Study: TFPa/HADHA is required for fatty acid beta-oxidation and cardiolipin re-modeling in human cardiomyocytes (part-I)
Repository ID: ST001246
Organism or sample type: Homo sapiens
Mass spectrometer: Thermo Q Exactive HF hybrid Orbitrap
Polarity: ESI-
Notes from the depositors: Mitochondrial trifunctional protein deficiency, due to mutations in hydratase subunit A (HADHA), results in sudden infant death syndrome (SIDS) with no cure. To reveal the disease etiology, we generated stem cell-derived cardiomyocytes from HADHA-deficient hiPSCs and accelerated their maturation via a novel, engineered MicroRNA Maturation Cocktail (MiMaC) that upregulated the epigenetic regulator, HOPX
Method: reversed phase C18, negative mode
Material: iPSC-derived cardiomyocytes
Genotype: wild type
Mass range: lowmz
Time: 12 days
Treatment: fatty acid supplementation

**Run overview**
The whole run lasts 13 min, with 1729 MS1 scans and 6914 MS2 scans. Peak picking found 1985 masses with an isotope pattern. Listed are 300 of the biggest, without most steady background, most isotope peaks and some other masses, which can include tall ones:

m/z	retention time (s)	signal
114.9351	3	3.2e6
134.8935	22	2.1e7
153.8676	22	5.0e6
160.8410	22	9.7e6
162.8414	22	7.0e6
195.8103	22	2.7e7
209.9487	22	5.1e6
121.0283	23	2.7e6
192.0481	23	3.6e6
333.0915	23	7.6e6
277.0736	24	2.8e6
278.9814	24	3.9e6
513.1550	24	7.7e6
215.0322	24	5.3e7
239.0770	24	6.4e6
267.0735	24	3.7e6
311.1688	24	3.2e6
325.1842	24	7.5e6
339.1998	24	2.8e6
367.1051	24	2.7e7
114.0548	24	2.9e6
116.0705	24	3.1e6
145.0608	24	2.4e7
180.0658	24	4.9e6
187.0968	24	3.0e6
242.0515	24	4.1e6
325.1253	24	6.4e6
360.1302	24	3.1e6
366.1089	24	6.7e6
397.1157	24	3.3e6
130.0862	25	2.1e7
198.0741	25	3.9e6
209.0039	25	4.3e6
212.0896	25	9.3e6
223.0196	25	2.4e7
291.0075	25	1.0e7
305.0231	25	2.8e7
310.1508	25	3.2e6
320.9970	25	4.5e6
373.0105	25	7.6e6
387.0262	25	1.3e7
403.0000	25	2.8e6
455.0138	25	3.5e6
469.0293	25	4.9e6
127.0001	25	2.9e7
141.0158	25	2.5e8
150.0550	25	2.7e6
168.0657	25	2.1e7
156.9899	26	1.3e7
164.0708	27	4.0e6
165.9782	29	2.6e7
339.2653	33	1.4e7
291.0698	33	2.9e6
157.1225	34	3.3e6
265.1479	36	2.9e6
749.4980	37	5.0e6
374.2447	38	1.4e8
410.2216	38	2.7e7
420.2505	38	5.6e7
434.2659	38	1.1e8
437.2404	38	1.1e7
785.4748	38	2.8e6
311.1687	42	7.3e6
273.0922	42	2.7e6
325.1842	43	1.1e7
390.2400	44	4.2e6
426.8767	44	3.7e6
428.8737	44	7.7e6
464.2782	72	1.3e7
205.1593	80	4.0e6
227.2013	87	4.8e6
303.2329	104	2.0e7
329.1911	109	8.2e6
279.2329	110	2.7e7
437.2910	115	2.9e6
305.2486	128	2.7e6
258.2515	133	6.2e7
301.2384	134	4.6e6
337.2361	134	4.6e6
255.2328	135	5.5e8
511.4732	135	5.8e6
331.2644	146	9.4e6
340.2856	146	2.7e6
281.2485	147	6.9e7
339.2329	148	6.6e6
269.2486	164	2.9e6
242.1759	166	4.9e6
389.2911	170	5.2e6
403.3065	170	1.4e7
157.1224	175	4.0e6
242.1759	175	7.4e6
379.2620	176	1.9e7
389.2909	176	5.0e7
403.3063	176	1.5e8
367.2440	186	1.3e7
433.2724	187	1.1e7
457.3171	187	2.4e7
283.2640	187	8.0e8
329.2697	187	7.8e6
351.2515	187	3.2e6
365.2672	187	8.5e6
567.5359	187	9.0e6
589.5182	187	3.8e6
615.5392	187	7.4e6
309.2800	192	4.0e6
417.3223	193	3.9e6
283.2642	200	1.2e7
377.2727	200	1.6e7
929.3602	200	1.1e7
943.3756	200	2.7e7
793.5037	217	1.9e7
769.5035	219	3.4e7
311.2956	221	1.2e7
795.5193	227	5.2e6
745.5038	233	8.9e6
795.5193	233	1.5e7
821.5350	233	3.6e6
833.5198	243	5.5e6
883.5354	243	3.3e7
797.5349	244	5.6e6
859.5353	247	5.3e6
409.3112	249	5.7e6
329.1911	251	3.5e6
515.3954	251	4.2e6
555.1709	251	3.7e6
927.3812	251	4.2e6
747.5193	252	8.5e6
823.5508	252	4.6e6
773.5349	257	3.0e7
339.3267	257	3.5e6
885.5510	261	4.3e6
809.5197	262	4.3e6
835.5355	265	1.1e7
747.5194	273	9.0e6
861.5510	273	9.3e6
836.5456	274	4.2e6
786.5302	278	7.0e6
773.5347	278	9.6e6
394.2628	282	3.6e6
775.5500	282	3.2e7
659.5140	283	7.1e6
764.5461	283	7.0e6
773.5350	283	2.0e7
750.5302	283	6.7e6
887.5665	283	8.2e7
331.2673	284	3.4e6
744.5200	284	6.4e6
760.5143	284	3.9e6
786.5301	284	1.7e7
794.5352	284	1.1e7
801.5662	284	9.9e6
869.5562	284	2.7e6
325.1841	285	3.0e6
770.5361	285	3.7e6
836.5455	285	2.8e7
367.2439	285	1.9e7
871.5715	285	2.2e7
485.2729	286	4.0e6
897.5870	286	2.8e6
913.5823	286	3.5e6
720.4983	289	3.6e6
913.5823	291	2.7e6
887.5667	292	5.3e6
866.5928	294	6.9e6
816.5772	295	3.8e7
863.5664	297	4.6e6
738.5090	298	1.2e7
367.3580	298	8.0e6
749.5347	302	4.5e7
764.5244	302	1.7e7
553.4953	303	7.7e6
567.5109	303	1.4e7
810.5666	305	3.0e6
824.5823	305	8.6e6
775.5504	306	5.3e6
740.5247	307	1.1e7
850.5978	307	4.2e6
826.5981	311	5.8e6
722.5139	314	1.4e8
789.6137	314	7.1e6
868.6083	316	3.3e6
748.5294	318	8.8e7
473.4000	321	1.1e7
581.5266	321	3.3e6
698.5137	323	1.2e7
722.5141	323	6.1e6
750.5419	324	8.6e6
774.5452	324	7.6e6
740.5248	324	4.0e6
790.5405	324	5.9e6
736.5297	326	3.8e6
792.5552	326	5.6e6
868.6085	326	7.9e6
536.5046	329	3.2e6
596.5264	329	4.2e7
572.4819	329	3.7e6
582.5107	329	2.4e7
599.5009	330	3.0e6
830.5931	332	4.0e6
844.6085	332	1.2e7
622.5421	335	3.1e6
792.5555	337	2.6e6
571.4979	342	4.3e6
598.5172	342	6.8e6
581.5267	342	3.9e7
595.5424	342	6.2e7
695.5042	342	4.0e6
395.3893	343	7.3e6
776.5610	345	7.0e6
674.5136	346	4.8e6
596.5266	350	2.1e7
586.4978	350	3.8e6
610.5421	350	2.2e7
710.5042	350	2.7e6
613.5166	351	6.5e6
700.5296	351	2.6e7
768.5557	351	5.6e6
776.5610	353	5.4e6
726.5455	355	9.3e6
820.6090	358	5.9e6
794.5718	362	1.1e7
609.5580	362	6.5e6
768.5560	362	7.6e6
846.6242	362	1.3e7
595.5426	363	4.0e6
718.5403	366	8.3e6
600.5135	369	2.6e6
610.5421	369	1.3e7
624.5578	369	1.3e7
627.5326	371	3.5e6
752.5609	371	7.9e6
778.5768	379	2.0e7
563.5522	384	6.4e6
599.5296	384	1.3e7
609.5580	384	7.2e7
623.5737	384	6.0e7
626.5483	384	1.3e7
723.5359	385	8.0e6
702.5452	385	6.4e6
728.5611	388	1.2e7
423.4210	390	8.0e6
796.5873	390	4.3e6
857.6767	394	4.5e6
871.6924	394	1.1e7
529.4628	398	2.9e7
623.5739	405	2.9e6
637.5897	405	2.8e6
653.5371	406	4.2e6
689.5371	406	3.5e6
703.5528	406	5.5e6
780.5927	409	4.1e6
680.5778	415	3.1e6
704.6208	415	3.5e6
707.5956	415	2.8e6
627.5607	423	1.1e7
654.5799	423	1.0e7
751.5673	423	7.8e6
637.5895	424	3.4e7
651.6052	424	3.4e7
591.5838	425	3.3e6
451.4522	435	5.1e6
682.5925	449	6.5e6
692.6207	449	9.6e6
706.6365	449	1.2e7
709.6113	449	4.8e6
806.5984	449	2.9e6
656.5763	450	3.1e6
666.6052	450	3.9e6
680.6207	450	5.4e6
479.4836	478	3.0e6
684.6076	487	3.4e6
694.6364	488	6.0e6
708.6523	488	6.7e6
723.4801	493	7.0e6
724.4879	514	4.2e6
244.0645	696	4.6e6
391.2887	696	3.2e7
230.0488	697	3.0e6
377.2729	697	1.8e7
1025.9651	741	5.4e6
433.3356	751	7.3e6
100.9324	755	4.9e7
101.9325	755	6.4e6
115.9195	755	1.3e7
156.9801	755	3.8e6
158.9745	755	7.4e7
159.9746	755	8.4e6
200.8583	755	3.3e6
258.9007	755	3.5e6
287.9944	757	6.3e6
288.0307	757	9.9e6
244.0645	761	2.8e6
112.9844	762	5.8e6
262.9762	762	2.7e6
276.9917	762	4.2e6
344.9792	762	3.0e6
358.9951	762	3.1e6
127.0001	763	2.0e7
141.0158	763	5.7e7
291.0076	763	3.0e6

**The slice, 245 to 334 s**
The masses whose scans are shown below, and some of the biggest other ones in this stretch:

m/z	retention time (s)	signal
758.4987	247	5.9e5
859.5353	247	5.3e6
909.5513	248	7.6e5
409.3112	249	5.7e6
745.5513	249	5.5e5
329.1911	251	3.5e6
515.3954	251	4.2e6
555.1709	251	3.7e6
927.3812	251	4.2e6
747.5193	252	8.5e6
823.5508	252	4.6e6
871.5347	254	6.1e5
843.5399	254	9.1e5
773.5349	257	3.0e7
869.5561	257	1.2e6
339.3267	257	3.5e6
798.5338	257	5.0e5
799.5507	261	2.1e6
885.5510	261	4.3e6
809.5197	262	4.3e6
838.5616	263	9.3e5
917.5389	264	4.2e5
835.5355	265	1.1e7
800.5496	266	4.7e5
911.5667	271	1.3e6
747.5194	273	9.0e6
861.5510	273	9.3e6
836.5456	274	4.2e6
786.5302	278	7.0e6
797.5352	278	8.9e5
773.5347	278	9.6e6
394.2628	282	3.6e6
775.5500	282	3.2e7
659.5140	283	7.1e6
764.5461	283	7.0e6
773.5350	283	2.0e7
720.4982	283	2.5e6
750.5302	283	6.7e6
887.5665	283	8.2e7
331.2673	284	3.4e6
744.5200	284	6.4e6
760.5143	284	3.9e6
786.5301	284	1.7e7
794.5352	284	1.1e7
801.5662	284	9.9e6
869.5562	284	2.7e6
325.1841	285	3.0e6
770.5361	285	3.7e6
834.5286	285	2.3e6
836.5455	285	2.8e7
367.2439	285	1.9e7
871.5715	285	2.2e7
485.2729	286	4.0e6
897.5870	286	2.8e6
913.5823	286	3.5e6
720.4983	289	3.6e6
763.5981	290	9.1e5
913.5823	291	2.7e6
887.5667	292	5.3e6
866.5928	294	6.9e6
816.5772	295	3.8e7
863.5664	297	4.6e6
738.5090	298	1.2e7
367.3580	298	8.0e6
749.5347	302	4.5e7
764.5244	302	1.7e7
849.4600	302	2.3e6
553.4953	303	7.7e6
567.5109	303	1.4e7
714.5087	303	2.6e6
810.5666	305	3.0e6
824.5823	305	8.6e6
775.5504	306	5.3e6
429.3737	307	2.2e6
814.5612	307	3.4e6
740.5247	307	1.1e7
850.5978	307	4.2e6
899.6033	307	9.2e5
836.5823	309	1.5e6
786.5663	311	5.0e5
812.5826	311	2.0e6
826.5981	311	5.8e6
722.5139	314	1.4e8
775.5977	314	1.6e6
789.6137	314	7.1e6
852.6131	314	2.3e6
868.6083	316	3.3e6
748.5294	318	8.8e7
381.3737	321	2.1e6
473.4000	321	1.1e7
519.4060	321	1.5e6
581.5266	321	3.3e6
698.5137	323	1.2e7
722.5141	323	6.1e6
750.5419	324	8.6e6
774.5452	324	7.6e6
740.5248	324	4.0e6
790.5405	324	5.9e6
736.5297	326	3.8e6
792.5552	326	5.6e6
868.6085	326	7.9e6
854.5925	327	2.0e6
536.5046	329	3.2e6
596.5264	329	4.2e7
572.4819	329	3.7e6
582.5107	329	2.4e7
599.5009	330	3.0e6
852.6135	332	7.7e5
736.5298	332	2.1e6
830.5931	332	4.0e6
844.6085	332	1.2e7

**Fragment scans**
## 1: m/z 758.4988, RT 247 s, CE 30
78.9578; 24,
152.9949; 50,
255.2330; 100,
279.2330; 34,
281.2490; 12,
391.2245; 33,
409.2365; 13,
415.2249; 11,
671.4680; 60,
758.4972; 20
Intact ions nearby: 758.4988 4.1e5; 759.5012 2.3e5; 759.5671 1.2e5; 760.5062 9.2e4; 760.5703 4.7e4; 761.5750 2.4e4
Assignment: phosphatidylserine; PS 16:0_18:2; C40H74NO10P; [M-H]-.
Annotated peaks:
758.4972 C40H73NO10P- (precursor)
415.2249 C21H36O6P-
409.2365 C19H38O7P-
391.2245 C19H36O6P-
281.2490 C18H33O2-
279.2330 C18H31O2-
255.2330 C16H31O2-
152.9949 C3H6O5P-

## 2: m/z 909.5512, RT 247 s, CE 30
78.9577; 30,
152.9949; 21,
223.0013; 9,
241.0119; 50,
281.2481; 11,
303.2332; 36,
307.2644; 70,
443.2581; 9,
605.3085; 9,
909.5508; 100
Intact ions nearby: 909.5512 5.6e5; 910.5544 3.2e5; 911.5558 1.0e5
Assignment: Fragments are those of a phosphatidylinositol. Mass fits PI 20:2_20:4, C49H83O13P, as [M-H]-.
Annotated peaks:
909.5508 C49H82O13P- (precursor)
605.3085 C29H50O11P-
443.2581 C30H35O3-
307.2644 C20H35O2-
303.2332 C20H31O2-
281.2481 C18H33O2-
241.0119 C6H10O8P-
223.0013 C6H8O7P-
152.9949 C3H6O5P-

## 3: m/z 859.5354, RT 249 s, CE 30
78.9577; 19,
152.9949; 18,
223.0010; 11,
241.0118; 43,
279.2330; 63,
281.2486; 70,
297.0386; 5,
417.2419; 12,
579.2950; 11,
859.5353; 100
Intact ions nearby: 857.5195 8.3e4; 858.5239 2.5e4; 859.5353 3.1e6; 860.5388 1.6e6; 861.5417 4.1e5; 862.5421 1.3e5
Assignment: Lipid: PI 18:1_18:2 (C45H81O13P, [M-H]-). Chain lengths come from the fragments; sn-positions and double-bond positions are open.
Annotated peaks:
859.5353 C45H80O13P- (precursor)
579.2950 C27H48O11P-
417.2419 C21H38O6P-
297.0386 C9H14O9P-
281.2486 C18H33O2-
279.2330 C18H31O2-
241.0118 C6H10O8P-
223.0010 C6H8O7P-
152.9949 C3H6O5P-

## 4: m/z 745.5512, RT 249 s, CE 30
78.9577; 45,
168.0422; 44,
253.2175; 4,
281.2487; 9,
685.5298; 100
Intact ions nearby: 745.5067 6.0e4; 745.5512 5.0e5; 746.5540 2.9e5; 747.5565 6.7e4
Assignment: Level 3: SM 34:2;O2 | C39H77N2O6P | [M+HCOO]-.
Annotated peaks:
685.5298 C38H74N2O6P- (loss of C2H4O2)
281.2487 C18H33O2-
253.2175 C16H29O2-
168.0422 C4H11NO4P-

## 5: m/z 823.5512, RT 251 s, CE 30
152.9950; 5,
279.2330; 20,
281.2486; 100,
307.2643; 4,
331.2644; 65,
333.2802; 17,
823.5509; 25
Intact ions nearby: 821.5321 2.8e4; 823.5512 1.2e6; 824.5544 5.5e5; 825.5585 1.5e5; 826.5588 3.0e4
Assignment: The fragments point to phosphatidylglycerol (or its isomer BMP): PG 18:1_22:4, C46H81O10P, [M-H]-. Double-bond positions are not determined.
Annotated peaks:
823.5509 C46H80O10P- (precursor)
333.2802 C22H37O2-
331.2644 C22H35O2-
281.2486 C18H33O2-
279.2330 C18H31O2-
152.9950 C3H6O5P-

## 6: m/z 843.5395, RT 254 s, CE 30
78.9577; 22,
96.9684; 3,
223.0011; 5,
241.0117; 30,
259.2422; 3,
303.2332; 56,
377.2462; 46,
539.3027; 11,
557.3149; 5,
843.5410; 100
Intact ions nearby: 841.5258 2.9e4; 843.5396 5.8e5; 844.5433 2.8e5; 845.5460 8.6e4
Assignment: Ion formula C45H80O12P-; adduct and structure open. Confidence 1.00.
Annotated peaks:
843.5410 C45H80O12P- (precursor)
377.2462 C19H38O5P-
303.2332 C20H31O2-
259.2422 C19H31-
241.0117 C6H10O8P-
223.0011 C6H8O7P-

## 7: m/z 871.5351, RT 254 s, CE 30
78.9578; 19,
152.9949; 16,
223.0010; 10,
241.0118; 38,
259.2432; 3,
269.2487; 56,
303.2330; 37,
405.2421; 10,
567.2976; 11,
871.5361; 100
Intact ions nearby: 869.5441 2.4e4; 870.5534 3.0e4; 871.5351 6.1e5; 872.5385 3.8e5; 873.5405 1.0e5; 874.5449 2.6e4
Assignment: Lipid: PI 17:0_20:4 (C46H81O13P, [M-H]-).
Annotated peaks:
871.5361 C46H80O13P- (precursor)
405.2421 C20H38O6P-
303.2330 C20H31O2-
269.2487 C17H33O2-
259.2432 C19H31-
241.0118 C6H10O8P-
223.0010 C6H8O7P-
152.9949 C3H6O5P-

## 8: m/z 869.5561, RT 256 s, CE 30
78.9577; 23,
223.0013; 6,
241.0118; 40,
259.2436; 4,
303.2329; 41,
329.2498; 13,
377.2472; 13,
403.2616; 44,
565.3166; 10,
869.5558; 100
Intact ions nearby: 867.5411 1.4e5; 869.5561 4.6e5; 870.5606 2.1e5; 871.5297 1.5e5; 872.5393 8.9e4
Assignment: Ion formula C47H82O12P-; adduct and structure open. Confidence 1.00.
Annotated peaks:
869.5558 C47H82O12P- (precursor)
403.2616 C21H40O5P-
377.2472 C19H38O5P-
303.2329 C20H31O2-
259.2436 C19H31-
241.0118 C6H10O8P-
223.0013 C6H8O7P-

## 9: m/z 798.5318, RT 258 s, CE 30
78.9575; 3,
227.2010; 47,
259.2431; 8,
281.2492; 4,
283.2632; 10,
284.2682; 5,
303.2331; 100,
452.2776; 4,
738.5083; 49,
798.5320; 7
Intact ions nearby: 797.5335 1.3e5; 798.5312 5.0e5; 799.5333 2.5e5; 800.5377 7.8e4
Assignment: Level 3: PC 14:0_20:4 | C42H76NO8P | [M+HCOO]-.
Annotated peaks:
798.5320 C43H77NO10P- (precursor)
738.5083 C41H73NO8P- (loss of C2H4O2)
303.2331 C20H31O2-
283.2632 C18H35O2-
281.2492 C18H33O2-
259.2431 C19H31-
227.2010 C14H27O2-

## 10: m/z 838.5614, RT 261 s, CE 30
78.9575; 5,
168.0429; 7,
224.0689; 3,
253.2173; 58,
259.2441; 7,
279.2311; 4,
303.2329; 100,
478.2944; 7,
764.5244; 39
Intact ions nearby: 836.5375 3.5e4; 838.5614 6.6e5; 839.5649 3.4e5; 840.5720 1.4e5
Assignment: phosphatidylcholine; PC 16:1_20:4; C44H78NO8P; [M+CH3COO]-.
Annotated peaks:
764.5244 C43H75NO8P- (loss of C3H6O2)
478.2944 C23H45NO7P-
303.2329 C20H31O2-
253.2173 C16H29O2-
168.0429 C4H11NO4P-

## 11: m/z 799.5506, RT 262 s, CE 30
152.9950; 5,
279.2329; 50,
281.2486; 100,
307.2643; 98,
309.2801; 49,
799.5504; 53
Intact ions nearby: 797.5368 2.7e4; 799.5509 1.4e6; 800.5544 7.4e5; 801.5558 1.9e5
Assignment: Fragments are those of a phosphatidylglycerol (or its isomer BMP). Mass fits PG 38:3, C44H81O10P, as [M-H]-.
Annotated peaks:
799.5504 C44H80O10P- (precursor)
309.2801 C20H37O2-
307.2643 C20H35O2-
281.2486 C18H33O2-
279.2329 C18H31O2-
152.9950 C3H6O5P-

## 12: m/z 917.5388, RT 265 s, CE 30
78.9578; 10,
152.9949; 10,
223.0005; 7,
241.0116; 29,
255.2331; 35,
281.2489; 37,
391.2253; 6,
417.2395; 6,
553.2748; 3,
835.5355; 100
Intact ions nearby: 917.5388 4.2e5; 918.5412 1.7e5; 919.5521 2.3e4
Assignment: Probably PI 37:4, C46H81O13P, as [M+HCOO]-. This ion alone may not settle the call. Confidence 0.78.
Annotated peaks:
835.5355 C43H80O13P- (loss of C4H2O2)
391.2253 C19H36O6P-
281.2489 C18H33O2-
255.2331 C16H31O2-
241.0116 C6H10O8P-
223.0005 C6H8O7P-
152.9949 C3H6O5P-

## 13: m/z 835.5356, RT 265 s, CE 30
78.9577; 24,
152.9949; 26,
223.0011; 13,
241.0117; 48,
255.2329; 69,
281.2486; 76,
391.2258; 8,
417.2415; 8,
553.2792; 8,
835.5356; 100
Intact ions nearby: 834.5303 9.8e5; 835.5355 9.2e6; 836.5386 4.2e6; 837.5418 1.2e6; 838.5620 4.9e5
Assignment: The fragments point to phosphatidylinositol: PI 16:0_18:1, C43H81O13P, [M-H]-.
Annotated peaks:
835.5356 C43H80O13P- (precursor)
553.2792 C25H46O11P-
417.2415 C21H38O6P-
391.2258 C19H36O6P-
281.2486 C18H33O2-
255.2329 C16H31O2-
241.0117 C6H10O8P-
223.0011 C6H8O7P-
152.9949 C3H6O5P-

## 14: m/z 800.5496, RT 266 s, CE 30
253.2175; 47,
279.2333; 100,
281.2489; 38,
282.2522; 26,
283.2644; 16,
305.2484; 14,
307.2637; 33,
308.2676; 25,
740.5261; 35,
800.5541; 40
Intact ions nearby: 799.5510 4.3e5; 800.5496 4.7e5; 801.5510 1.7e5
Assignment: Likely formula C42H78NO8P ([M+HCOO]-, ion C43H79NO10P-). Confidence 0.90.
Annotated peaks:
307.2637 C20H35O2-
305.2484 C20H33O2-
283.2644 C18H35O2-
281.2489 C18H33O2-
279.2333 C18H31O2-
253.2175 C16H29O2-

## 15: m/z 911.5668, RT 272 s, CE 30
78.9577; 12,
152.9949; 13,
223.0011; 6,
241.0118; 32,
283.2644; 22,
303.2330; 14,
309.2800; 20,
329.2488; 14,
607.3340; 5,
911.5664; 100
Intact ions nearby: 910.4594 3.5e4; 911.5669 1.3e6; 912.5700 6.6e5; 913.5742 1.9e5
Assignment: PI 40:5, C49H85O13P, [M-H]-; phosphatidylinositol by its class-specific fragments.
Annotated peaks:
911.5664 C49H84O13P- (precursor)
329.2488 C22H33O2-
309.2800 C20H37O2-
303.2330 C20H31O2-
283.2644 C18H35O2-
241.0118 C6H10O8P-
223.0011 C6H8O7P-
152.9949 C3H6O5P-

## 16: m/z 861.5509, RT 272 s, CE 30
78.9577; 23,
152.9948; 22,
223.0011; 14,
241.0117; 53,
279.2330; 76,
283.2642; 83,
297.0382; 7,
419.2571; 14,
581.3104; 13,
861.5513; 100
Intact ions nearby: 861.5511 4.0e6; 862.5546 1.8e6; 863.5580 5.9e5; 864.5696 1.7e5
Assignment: PI 18:0_18:2, C45H83O13P, [M-H]-; phosphatidylinositol by its class-specific fragments. Double-bond positions are not determined.
Annotated peaks:
861.5513 C45H82O13P- (precursor)
581.3104 C27H50O11P-
419.2571 C21H40O6P-
297.0382 C9H14O9P-
283.2642 C18H35O2-
279.2330 C18H31O2-
241.0117 C6H10O8P-
223.0011 C6H8O7P-
152.9948 C3H6O5P-

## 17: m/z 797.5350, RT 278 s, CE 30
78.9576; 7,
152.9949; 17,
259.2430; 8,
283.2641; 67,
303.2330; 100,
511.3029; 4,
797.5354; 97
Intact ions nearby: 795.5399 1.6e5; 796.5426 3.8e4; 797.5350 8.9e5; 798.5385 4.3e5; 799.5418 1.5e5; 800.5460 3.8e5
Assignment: PG 18:0_20:4, C44H79O10P, [M-H]-; phosphatidylglycerol (or its isomer BMP) by its class-specific fragments.
Annotated peaks:
797.5354 C44H78O10P- (precursor)
303.2330 C20H31O2-
283.2641 C18H35O2-
259.2430 C19H31-
152.9949 C3H6O5P-

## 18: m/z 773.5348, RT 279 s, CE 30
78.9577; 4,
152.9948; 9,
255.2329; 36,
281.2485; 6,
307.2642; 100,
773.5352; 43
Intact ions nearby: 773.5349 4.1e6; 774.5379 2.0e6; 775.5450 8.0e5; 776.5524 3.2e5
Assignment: Lipid: PG 16:0_20:2 (C42H79O10P, [M-H]-). Chain lengths come from the fragments; sn-positions and double-bond positions are open.
Annotated peaks:
773.5352 C42H78O10P- (precursor)
307.2642 C20H35O2-
281.2485 C18H33O2-
255.2329 C16H31O2-
152.9948 C3H6O5P-

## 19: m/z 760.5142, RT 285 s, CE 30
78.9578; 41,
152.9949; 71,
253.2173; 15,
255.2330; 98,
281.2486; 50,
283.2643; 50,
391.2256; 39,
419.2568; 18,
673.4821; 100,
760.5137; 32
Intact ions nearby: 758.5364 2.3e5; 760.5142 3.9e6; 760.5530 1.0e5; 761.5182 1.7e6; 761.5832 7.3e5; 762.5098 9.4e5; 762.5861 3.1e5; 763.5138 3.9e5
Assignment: Lipid: PS 16:0_18:1 (C40H76NO10P, [M-H]-).
Annotated peaks:
760.5137 C40H75NO10P- (precursor)
673.4821 C37H70O8P- (loss of C3H5NO2)
419.2568 C21H40O6P-
391.2256 C19H36O6P-
283.2643 C18H35O2-
281.2486 C18H33O2-
255.2330 C16H31O2-
253.2173 C16H29O2-
152.9949 C3H6O5P-

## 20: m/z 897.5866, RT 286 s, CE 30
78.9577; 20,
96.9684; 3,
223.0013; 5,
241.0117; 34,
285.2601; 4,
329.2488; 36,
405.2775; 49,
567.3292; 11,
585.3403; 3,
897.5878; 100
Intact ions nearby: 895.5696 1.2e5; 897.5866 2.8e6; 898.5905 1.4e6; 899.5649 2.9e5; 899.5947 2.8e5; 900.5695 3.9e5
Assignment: Ion formula C49H86O12P-; adduct and structure open. Confidence 1.00. Likely class: Glycerophospholipids.
Annotated peaks:
897.5878 C49H86O12P- (precursor)
585.3403 C27H54O11P-
567.3292 C27H52O10P-
405.2775 C21H42O5P-
329.2488 C22H33O2-
241.0117 C6H10O8P-
223.0013 C6H8O7P-

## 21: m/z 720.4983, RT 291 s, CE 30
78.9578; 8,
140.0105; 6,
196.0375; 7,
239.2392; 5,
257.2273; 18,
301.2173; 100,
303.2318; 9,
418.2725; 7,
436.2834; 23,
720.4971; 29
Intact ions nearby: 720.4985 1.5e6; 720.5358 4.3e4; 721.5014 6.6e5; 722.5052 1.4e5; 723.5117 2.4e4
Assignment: Lipid PE O-36:6 (C41H72NO7P, [M-H]-), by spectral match.
Annotated peaks:
720.4971 C41H71NO7P- (precursor)
436.2834 C21H43NO6P-
418.2725 C21H41NO5P-
301.2173 C20H29O2-
257.2273 C19H29-

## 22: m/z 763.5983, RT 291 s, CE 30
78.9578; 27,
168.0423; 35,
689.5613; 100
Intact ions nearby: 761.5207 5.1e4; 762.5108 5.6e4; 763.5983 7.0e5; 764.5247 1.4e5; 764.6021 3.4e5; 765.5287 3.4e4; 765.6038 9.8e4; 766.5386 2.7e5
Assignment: Ion formula C41H84N2O8P-; adduct and structure open. Confidence 1.00. Likely class: Sphingolipids.
Annotated peaks:
689.5613 C38H78N2O6P- (loss of C3H6O2)
168.0423 C4H11NO4P-

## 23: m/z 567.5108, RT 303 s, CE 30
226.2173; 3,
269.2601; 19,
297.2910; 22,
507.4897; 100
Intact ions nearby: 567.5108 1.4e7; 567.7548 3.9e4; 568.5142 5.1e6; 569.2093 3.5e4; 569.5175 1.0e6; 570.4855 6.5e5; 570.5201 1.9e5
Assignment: Ion formula C34H67N2O4-; adduct and structure open. Confidence 0.96. Likely class: Fatty Acyls.
Annotated peaks:
507.4897 C32H63N2O2- (loss of C2H4O2)
297.2910 C18H37N2O-
269.2601 C16H33N2O-

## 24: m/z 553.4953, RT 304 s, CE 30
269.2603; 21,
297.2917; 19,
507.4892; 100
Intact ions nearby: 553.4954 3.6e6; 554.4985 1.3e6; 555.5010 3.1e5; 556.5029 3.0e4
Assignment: Ion formula C33H65N2O4-; adduct and structure open. Confidence 0.97.
Annotated peaks:
507.4892 C32H63N2O2- (loss of CH2O2)
297.2917 C18H37N2O-
269.2603 C16H33N2O-

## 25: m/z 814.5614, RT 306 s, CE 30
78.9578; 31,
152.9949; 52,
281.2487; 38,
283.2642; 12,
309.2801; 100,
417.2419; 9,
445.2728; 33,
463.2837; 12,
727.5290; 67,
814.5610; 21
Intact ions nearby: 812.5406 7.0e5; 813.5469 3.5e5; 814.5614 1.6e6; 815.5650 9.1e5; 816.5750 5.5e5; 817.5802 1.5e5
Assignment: Level 3: PS 18:1_20:1 | C44H82NO10P | [M-H]-.
Annotated peaks:
814.5610 C44H81NO10P- (precursor)
727.5290 C41H76O8P- (loss of C3H5NO2)
463.2837 C23H44O7P-
445.2728 C23H42O6P-
417.2419 C21H38O6P-
309.2801 C20H37O2-
283.2642 C18H35O2-
281.2487 C18H33O2-
152.9949 C3H6O5P-

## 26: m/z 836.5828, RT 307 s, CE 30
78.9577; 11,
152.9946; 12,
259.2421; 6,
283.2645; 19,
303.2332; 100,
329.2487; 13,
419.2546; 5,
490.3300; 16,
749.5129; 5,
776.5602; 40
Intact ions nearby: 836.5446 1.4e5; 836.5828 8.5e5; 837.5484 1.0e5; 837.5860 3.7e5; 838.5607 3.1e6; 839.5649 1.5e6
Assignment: Ion formula C47H83NO9P-; adduct and structure open. Confidence 0.98.
Annotated peaks:
776.5602 C45H79NO7P- (loss of C2H4O2)
749.5129 C43H74O8P- (loss of C4H9NO)
490.3300 C25H49NO6P-
329.2487 C22H33O2-
303.2332 C20H31O2-
283.2645 C18H35O2-
259.2421 C19H31-

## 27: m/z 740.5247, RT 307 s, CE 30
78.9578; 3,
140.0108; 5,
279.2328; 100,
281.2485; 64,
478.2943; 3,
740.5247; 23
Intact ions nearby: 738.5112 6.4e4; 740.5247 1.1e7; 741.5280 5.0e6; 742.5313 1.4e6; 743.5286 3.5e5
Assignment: PE 18:1_18:2, C41H76NO8P, [M-H]-; phosphatidylethanolamine by its class-specific fragments. Chain lengths come from the fragments; sn-positions and double-bond positions are open.
Annotated peaks:
740.5247 C41H75NO8P- (precursor)
281.2485 C18H33O2-
279.2328 C18H31O2-
140.0108 C2H7NO4P-

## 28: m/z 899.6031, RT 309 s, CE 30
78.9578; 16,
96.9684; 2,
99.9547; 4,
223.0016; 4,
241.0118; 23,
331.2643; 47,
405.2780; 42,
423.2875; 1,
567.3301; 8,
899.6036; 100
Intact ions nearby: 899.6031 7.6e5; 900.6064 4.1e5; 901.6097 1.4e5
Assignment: Likely formula C49H89O12P ([M-H]-, ion C49H88O12P-). Confidence 0.99.
Annotated peaks:
899.6036 C49H88O12P- (precursor)
567.3301 C27H52O10P-
405.2780 C21H42O5P-
331.2643 C22H35O2-
241.0118 C6H10O8P-
223.0016 C6H8O7P-

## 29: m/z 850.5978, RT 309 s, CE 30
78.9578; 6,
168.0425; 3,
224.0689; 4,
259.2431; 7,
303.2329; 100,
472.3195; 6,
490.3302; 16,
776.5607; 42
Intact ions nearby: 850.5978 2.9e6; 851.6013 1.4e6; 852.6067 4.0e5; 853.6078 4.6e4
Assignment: A weak lead: PC O-38:6, C46H82NO7P, [M+CH3COO]-. Confidence 0.58.
Annotated peaks:
776.5607 C45H79NO7P- (loss of C3H6O2)
490.3302 C25H49NO6P-
472.3195 C25H47NO5P-
303.2329 C20H31O2-
259.2431 C19H31-
224.0689 C7H15NO5P-

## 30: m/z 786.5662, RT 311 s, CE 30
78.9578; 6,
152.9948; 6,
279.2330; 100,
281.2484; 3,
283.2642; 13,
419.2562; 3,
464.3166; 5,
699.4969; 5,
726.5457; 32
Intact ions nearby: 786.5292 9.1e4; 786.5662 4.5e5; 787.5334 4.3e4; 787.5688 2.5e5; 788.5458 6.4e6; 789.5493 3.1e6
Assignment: Lipid PC O-34:3 (C42H80NO7P, [M+HCOO]-); chains and positions are not fixed. Confidence 0.98.
Annotated peaks:
726.5457 C41H77NO7P- (loss of C2H4O2)
699.4969 C39H72O8P- (loss of C4H9NO)
283.2642 C18H35O2-
279.2330 C18H31O2-
152.9948 C3H6O5P-

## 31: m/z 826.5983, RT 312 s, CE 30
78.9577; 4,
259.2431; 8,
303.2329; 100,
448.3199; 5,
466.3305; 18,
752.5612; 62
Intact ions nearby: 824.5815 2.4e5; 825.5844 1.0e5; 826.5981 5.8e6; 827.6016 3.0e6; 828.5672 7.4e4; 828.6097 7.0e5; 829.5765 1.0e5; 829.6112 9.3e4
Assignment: Likely formula C44H82NO7P ([M+CH3COO]-, ion C46H85NO9P-). Confidence 0.97.
Annotated peaks:
752.5612 C43H79NO7P- (loss of C3H6O2)
466.3305 C23H49NO6P-
448.3199 C23H47NO5P-
303.2329 C20H31O2-
259.2431 C19H31-

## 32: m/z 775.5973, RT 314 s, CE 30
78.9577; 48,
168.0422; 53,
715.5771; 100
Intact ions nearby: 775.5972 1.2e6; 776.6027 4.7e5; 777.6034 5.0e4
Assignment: Lipid SM 36:1;O2 (C41H83N2O6P, [M+HCOO]-); chains and positions are not fixed. Confidence 0.96.
Annotated peaks:
715.5771 C40H80N2O6P- (loss of C2H4O2)
168.0422 C4H11NO4P-

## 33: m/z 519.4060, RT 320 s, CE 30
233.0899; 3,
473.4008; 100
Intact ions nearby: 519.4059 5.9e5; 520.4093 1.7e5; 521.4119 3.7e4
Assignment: Ion formula C32H55O5-; adduct and structure open. Confidence 0.94.
Annotated peaks:
473.4008 C31H53O3- (loss of CH2O2)

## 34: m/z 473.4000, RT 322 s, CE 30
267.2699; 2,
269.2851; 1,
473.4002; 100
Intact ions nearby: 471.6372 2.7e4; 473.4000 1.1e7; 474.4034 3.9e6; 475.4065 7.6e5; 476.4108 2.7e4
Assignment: Ion formula C31H53O3-; adduct and structure open. Confidence 0.98.
Annotated peaks:
473.4002 C31H53O3- (precursor)
269.2851 C18H37O-
267.2699 C18H35O-

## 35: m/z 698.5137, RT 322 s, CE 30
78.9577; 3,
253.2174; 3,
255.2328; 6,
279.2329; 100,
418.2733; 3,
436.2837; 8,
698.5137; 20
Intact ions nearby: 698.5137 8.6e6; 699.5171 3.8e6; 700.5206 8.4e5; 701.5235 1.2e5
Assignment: Likely formula C39H74NO7P ([M-H]-, ion C39H73NO7P-). Confidence 1.00.
Annotated peaks:
698.5137 C39H73NO7P- (precursor)
436.2837 C21H43NO6P-
279.2329 C18H31O2-
255.2328 C16H31O2-

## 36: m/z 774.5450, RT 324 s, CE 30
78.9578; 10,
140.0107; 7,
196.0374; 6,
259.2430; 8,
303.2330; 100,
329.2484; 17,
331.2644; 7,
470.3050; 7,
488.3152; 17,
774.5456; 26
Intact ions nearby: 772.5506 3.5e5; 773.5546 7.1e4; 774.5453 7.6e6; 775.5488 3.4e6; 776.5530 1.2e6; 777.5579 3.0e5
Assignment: Likely formula C45H78NO7P ([M-H]-, ion C45H77NO7P-). Confidence 0.99.
Annotated peaks:
774.5456 C45H77NO7P- (precursor)
488.3152 C25H47NO6P-
470.3050 C25H45NO5P-
331.2644 C22H35O2-
329.2484 C22H33O2-
303.2330 C20H31O2-
259.2430 C19H31-
196.0374 C5H11NO5P-

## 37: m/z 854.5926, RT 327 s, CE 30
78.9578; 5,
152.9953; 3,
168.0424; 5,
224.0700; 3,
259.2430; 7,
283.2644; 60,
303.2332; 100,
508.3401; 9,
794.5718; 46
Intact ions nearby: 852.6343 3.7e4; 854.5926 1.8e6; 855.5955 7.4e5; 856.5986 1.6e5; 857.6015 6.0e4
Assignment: phosphatidylcholine; PC 18:0_20:4; C46H84NO8P; [M+HCOO]-. Double-bond positions are not determined.
Annotated peaks:
794.5718 C45H81NO8P- (loss of C2H4O2)
508.3401 C25H51NO7P-
303.2332 C20H31O2-
283.2644 C18H35O2-
259.2430 C19H31-
168.0424 C4H11NO4P-

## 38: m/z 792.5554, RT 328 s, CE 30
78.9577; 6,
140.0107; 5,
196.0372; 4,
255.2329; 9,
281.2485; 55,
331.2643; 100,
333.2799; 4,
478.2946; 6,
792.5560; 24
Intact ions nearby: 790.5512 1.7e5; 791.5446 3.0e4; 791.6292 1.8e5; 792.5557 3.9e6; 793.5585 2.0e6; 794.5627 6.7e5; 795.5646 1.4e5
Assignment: Level 3: PE 18:1_22:4 | C45H80NO8P | [M-H]-.
Annotated peaks:
792.5560 C45H79NO8P- (precursor)
478.2946 C23H45NO7P-
331.2643 C22H35O2-
281.2485 C18H33O2-
255.2329 C16H31O2-
196.0372 C5H11NO5P-

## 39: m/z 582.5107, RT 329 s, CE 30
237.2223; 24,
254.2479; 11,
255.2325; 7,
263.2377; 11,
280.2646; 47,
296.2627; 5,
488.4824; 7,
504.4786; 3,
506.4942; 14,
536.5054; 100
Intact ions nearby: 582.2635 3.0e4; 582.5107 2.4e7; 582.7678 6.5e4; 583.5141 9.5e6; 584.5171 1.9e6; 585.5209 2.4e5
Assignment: Ion formula C35H68NO5-; adduct and structure open. Confidence 1.00. Likely class: Sphingolipids.
Annotated peaks:
536.5054 C34H66NO3- (loss of CH2O2)
506.4942 C33H64NO2- (loss of C2H4O3)
488.4824 C33H62NO- (loss of C2H6O4)
280.2646 C18H34NO-
263.2377 C18H31O-
255.2325 C16H31O2-
254.2479 C16H32NO-
237.2223 C16H29O-

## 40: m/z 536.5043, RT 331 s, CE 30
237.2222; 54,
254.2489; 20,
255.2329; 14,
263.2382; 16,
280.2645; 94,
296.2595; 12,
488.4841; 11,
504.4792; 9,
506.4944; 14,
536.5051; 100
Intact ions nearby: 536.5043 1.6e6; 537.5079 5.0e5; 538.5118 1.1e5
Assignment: Comes out with scan 39, and together they fit one molecule, C34H67NO3, as [M+HCOO]- there and [M-H]- here. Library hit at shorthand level: Cer 34:1;O2 | C34H67NO3 | [M-H]-.
Annotated peaks:
536.5051 C34H66NO3- (precursor)
506.4944 C33H64NO2- (loss of CH2O)
504.4792 C33H62NO2- (loss of CH4O)
488.4841 C33H62NO- (loss of CH4O2)
296.2595 C18H34NO2-
280.2645 C18H34NO-
263.2382 C18H31O-
255.2329 C16H31O2-
254.2489 C16H32NO-
237.2222 C16H29O-

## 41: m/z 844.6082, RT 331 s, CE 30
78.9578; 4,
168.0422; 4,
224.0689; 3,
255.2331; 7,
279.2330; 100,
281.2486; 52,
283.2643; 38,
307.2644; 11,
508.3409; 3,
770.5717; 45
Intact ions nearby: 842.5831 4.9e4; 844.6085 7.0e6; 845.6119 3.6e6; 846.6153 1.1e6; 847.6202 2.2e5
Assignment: PC 36:2, C44H84NO8P, [M+CH3COO]-; phosphatidylcholine by its class-specific fragments.
Annotated peaks:
770.5717 C43H81NO8P- (loss of C3H6O2)
307.2644 C20H35O2-
283.2643 C18H35O2-
281.2486 C18H33O2-
279.2330 C18H31O2-
255.2331 C16H31O2-
168.0422 C4H11NO4P-

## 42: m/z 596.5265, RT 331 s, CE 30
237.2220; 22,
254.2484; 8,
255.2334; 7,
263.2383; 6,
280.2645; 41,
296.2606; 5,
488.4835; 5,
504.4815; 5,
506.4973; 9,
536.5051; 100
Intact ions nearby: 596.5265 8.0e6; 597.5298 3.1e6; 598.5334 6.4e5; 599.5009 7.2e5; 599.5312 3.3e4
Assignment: Elutes with scan 40, and together they fit one molecule, C34H67NO3, as [M-H]- there and [M+CH3COO]- here. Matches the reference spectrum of Cer 34:1;O2: C34H67NO3, ion [M+CH3COO]-. Sum composition; the individual chains are not resolved.
Annotated peaks:
536.5051 C34H66NO3- (loss of C2H4O2)
488.4835 C33H62NO-
280.2645 C18H34NO-
263.2383 C18H31O-
255.2334 C16H31O2-
254.2484 C16H32NO-
237.2220 C16H29O-

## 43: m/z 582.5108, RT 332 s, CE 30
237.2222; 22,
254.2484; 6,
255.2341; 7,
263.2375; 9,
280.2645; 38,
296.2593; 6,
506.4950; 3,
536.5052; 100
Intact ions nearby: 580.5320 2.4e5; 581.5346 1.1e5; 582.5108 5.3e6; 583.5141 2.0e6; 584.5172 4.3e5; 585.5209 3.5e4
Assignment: Appears at about the same time as scan 40, and together they fit one molecule, C34H67NO3, as [M-H]- there and [M+HCOO]- here. So this ion is probably C35H68NO5-.
Annotated peaks:
536.5052 C34H66NO3- (loss of CH2O2)
296.2593 C18H34NO2-
280.2645 C18H34NO-
263.2375 C18H31O-
254.2484 C16H32NO-
237.2222 C16H29O-

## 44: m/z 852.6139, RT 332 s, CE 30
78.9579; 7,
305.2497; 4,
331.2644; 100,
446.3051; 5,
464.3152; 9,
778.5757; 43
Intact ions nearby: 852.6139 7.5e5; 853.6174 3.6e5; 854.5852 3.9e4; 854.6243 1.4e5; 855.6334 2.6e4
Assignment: Likely formula C46H84NO7P ([M+CH3COO]-, ion C48H87NO9P-). Confidence 1.00.
Annotated peaks:
778.5757 C45H81NO7P- (loss of C3H6O2)
464.3152 C23H47NO6P-
331.2644 C22H35O2-

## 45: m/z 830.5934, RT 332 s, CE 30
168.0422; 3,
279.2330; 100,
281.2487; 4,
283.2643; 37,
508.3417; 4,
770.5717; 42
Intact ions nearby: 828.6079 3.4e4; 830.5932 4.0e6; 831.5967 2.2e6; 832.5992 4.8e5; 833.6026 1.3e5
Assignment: Comes out with scan 41, and the two masses fit one molecule, C44H84NO8P, as [M+CH3COO]- there and [M+HCOO]- here. phosphatidylcholine; PC 18:0_18:2; C44H84NO8P; [M+HCOO]-.
Annotated peaks:
770.5717 C43H81NO8P- (loss of C2H4O2)
283.2643 C18H35O2-
281.2487 C18H33O2-
279.2330 C18H31O2-

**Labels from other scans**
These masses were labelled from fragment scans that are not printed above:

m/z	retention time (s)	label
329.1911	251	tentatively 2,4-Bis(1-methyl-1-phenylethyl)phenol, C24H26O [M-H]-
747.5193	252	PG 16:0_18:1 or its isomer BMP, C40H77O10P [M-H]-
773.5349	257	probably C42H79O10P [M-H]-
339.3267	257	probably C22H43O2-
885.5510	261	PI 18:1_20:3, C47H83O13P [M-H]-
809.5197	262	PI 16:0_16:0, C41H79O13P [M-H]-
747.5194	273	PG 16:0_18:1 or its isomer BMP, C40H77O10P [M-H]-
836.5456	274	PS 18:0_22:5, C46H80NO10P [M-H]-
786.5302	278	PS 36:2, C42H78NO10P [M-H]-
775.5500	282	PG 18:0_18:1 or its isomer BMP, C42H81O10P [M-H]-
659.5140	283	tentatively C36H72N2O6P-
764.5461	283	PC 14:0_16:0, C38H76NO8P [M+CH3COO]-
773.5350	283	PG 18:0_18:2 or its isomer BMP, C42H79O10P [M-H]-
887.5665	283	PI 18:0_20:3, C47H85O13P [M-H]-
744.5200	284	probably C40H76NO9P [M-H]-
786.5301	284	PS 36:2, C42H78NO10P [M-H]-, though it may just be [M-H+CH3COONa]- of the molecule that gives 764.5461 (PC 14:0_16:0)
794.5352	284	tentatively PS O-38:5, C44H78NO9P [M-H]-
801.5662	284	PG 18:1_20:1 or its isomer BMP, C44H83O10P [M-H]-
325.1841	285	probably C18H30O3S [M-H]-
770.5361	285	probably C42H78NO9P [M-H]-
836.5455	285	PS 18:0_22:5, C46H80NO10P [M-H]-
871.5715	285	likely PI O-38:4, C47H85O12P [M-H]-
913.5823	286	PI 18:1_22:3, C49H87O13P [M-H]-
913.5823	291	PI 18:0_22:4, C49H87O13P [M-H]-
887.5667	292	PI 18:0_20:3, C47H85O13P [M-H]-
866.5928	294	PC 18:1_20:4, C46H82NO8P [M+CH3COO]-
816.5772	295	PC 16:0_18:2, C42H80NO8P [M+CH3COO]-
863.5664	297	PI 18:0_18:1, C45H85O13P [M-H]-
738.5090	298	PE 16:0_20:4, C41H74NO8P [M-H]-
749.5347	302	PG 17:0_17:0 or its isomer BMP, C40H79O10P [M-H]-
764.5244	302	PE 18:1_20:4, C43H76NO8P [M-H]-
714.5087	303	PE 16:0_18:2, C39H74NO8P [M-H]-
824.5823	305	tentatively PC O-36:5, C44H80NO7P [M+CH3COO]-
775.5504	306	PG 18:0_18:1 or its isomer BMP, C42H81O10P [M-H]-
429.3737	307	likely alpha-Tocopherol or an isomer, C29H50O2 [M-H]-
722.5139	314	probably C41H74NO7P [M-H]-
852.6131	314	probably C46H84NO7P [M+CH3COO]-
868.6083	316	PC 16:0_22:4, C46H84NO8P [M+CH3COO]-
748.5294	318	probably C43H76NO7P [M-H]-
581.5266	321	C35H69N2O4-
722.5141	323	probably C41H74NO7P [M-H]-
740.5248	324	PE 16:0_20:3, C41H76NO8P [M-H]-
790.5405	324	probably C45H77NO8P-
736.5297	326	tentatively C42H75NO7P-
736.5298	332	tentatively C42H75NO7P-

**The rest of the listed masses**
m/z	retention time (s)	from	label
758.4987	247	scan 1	PS 16:0_18:2, C40H74NO10P [M-H]-
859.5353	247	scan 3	PI 18:1_18:2, C45H81O13P [M-H]-
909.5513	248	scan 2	PI 20:2_20:4, C49H83O13P [M-H]-
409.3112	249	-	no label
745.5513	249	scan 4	SM 34:2;O2, C39H77N2O6P [M+HCOO]-
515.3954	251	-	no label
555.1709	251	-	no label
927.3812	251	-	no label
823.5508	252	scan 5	PG 18:1_22:4 or its isomer BMP, C46H81O10P [M-H]-
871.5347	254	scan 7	PI 17:0_20:4, C46H81O13P [M-H]-
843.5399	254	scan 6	C45H80O12P-
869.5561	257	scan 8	C47H82O12P-
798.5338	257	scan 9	PC 14:0_20:4, C42H76NO8P [M+HCOO]-
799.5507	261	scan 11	PG 38:3 or its isomer BMP, C44H81O10P [M-H]-
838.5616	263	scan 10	PC 16:1_20:4, C44H78NO8P [M+CH3COO]-
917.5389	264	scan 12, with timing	likely PI 37:4, C46H81O13P [M+HCOO]-, though it may just be [M-H+CH3COONa]- of the molecule that gives 835.5355 (PI 16:0_18:1)
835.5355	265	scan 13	PI 16:0_18:1, C43H81O13P [M-H]-
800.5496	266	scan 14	probably C42H78NO8P [M+HCOO]-
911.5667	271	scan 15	PI 40:5, C49H85O13P [M-H]-
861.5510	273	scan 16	PI 18:0_18:2, C45H83O13P [M-H]-
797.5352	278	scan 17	PG 18:0_20:4 or its isomer BMP, C44H79O10P [M-H]-
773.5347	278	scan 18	PG 16:0_20:2 or its isomer BMP, C42H79O10P [M-H]-
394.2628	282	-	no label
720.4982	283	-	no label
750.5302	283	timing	probably [M+HCOO]- of the molecule that gives 764.5461 (PC 14:0_16:0)
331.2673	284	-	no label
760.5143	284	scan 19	PS 16:0_18:1, C40H76NO10P [M-H]-
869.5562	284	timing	probably [M-H+HCOONa]- of the molecule that gives 801.5662 (PG 18:1_20:1 or its isomer BMP)
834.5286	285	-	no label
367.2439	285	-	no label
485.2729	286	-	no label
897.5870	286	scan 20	C49H86O12P-
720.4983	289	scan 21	putatively PE O-36:6, C41H72NO7P [M-H]-
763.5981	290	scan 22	C41H84N2O8P-
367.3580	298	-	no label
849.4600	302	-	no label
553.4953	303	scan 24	C33H65N2O4-
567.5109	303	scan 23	C34H67N2O4-
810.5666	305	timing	probably [M+HCOO]- of the molecule that gives 824.5823 (tentatively PC O-36:5)
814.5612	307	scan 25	PS 18:1_20:1, C44H82NO10P [M-H]-
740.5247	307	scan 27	PE 18:1_18:2, C41H76NO8P [M-H]-
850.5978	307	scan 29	tentatively PC O-38:6, C46H82NO7P [M+CH3COO]-
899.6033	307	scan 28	probably C49H89O12P [M-H]-
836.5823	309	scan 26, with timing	probably [M+HCOO]- of the molecule that gives 850.5978 (tentatively PC O-38:6)
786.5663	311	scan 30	PC O-34:3, C42H80NO7P [M+HCOO]-
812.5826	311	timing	probably [M+HCOO]- of the molecule that gives 826.5981 (C44H82NO7P)
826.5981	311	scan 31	probably C44H82NO7P [M+CH3COO]-
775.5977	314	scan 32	SM 36:1;O2, C41H83N2O6P [M+HCOO]-
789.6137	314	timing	probably [M+CH3COO]- of the molecule that gives 775.5977 (SM 36:1;O2)
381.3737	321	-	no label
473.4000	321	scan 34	C31H53O3-
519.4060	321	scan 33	C32H55O5-
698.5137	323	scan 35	probably C39H74NO7P [M-H]-
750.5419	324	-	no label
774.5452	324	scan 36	probably C45H78NO7P [M-H]-
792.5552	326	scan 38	PE 18:1_22:4, C45H80NO8P [M-H]-
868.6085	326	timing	probably [M+CH3COO]- of the molecule that gives 854.5925 (PC 18:0_20:4)
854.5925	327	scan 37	PC 18:0_20:4, C46H84NO8P [M+HCOO]-
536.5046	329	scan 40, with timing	probably [M-H]- of the molecule that gives 596.5264 (putatively Cer 34:1;O2)
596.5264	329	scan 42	putatively Cer 34:1;O2, C34H67NO3 [M+CH3COO]-
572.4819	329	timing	probably [M+Cl]- of the molecule that gives 596.5264 (putatively Cer 34:1;O2)
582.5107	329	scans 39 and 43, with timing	probably [M+HCOO]- of the molecule that gives 596.5264 (putatively Cer 34:1;O2)
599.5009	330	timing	probably [M+NO3]- of the molecule that gives 596.5264 (putatively Cer 34:1;O2)
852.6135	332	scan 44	probably C46H84NO7P [M+CH3COO]-
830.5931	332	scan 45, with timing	probably [M+HCOO]- of the molecule that gives 844.6085 (PC 36:2)
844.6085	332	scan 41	PC 36:2, C44H84NO8P [M+CH3COO]-

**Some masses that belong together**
- At 283 s, 2 masses probably come from one molecule, PC 14:0_16:0 (C38H76NO8P): 764.5461 [M+CH3COO]- and 750.5302 [M+HCOO]-.
- At 284 s, 2 masses probably come from one molecule, PG 18:1_20:1 or its isomer BMP (C44H83O10P): 801.5662 [M-H]- and 869.5562 [M-H+HCOONa]-.
- At 305 s, 2 masses probably come from one molecule, tentatively PC O-36:5 (C44H80NO7P): 824.5823 [M+CH3COO]- and 810.5666 [M+HCOO]-.
- At 307 s, 2 masses probably come from one molecule, tentatively PC O-38:6 (C46H82NO7P): 850.5978 [M+CH3COO]- and 836.5823 [M+HCOO]-.
- At 311 s, 2 masses probably come from one molecule, C44H82NO7P: 826.5981 [M+CH3COO]- and 812.5826 [M+HCOO]-.
- At 314 s, 2 masses probably come from one molecule, SM 36:1;O2 (C41H83N2O6P): 775.5977 [M+HCOO]- and 789.6137 [M+CH3COO]-.
- At 327 s, 2 masses probably come from one molecule, PC 18:0_20:4 (C46H84NO8P): 854.5925 [M+HCOO]- and 868.6085 [M+CH3COO]-.
- At 329 s, 5 masses probably come from one molecule, putatively Cer 34:1;O2 (C34H67NO3): 596.5264 [M+CH3COO]-, 536.5046 [M-H]-, 582.5107 [M+HCOO]-, 572.4819 [M+Cl]- and 599.5009 [M+NO3]-.
- At 332 s, 2 masses probably come from one molecule, PC 36:2 (C44H84NO8P): 844.6085 [M+CH3COO]- and 830.5931 [M+HCOO]-.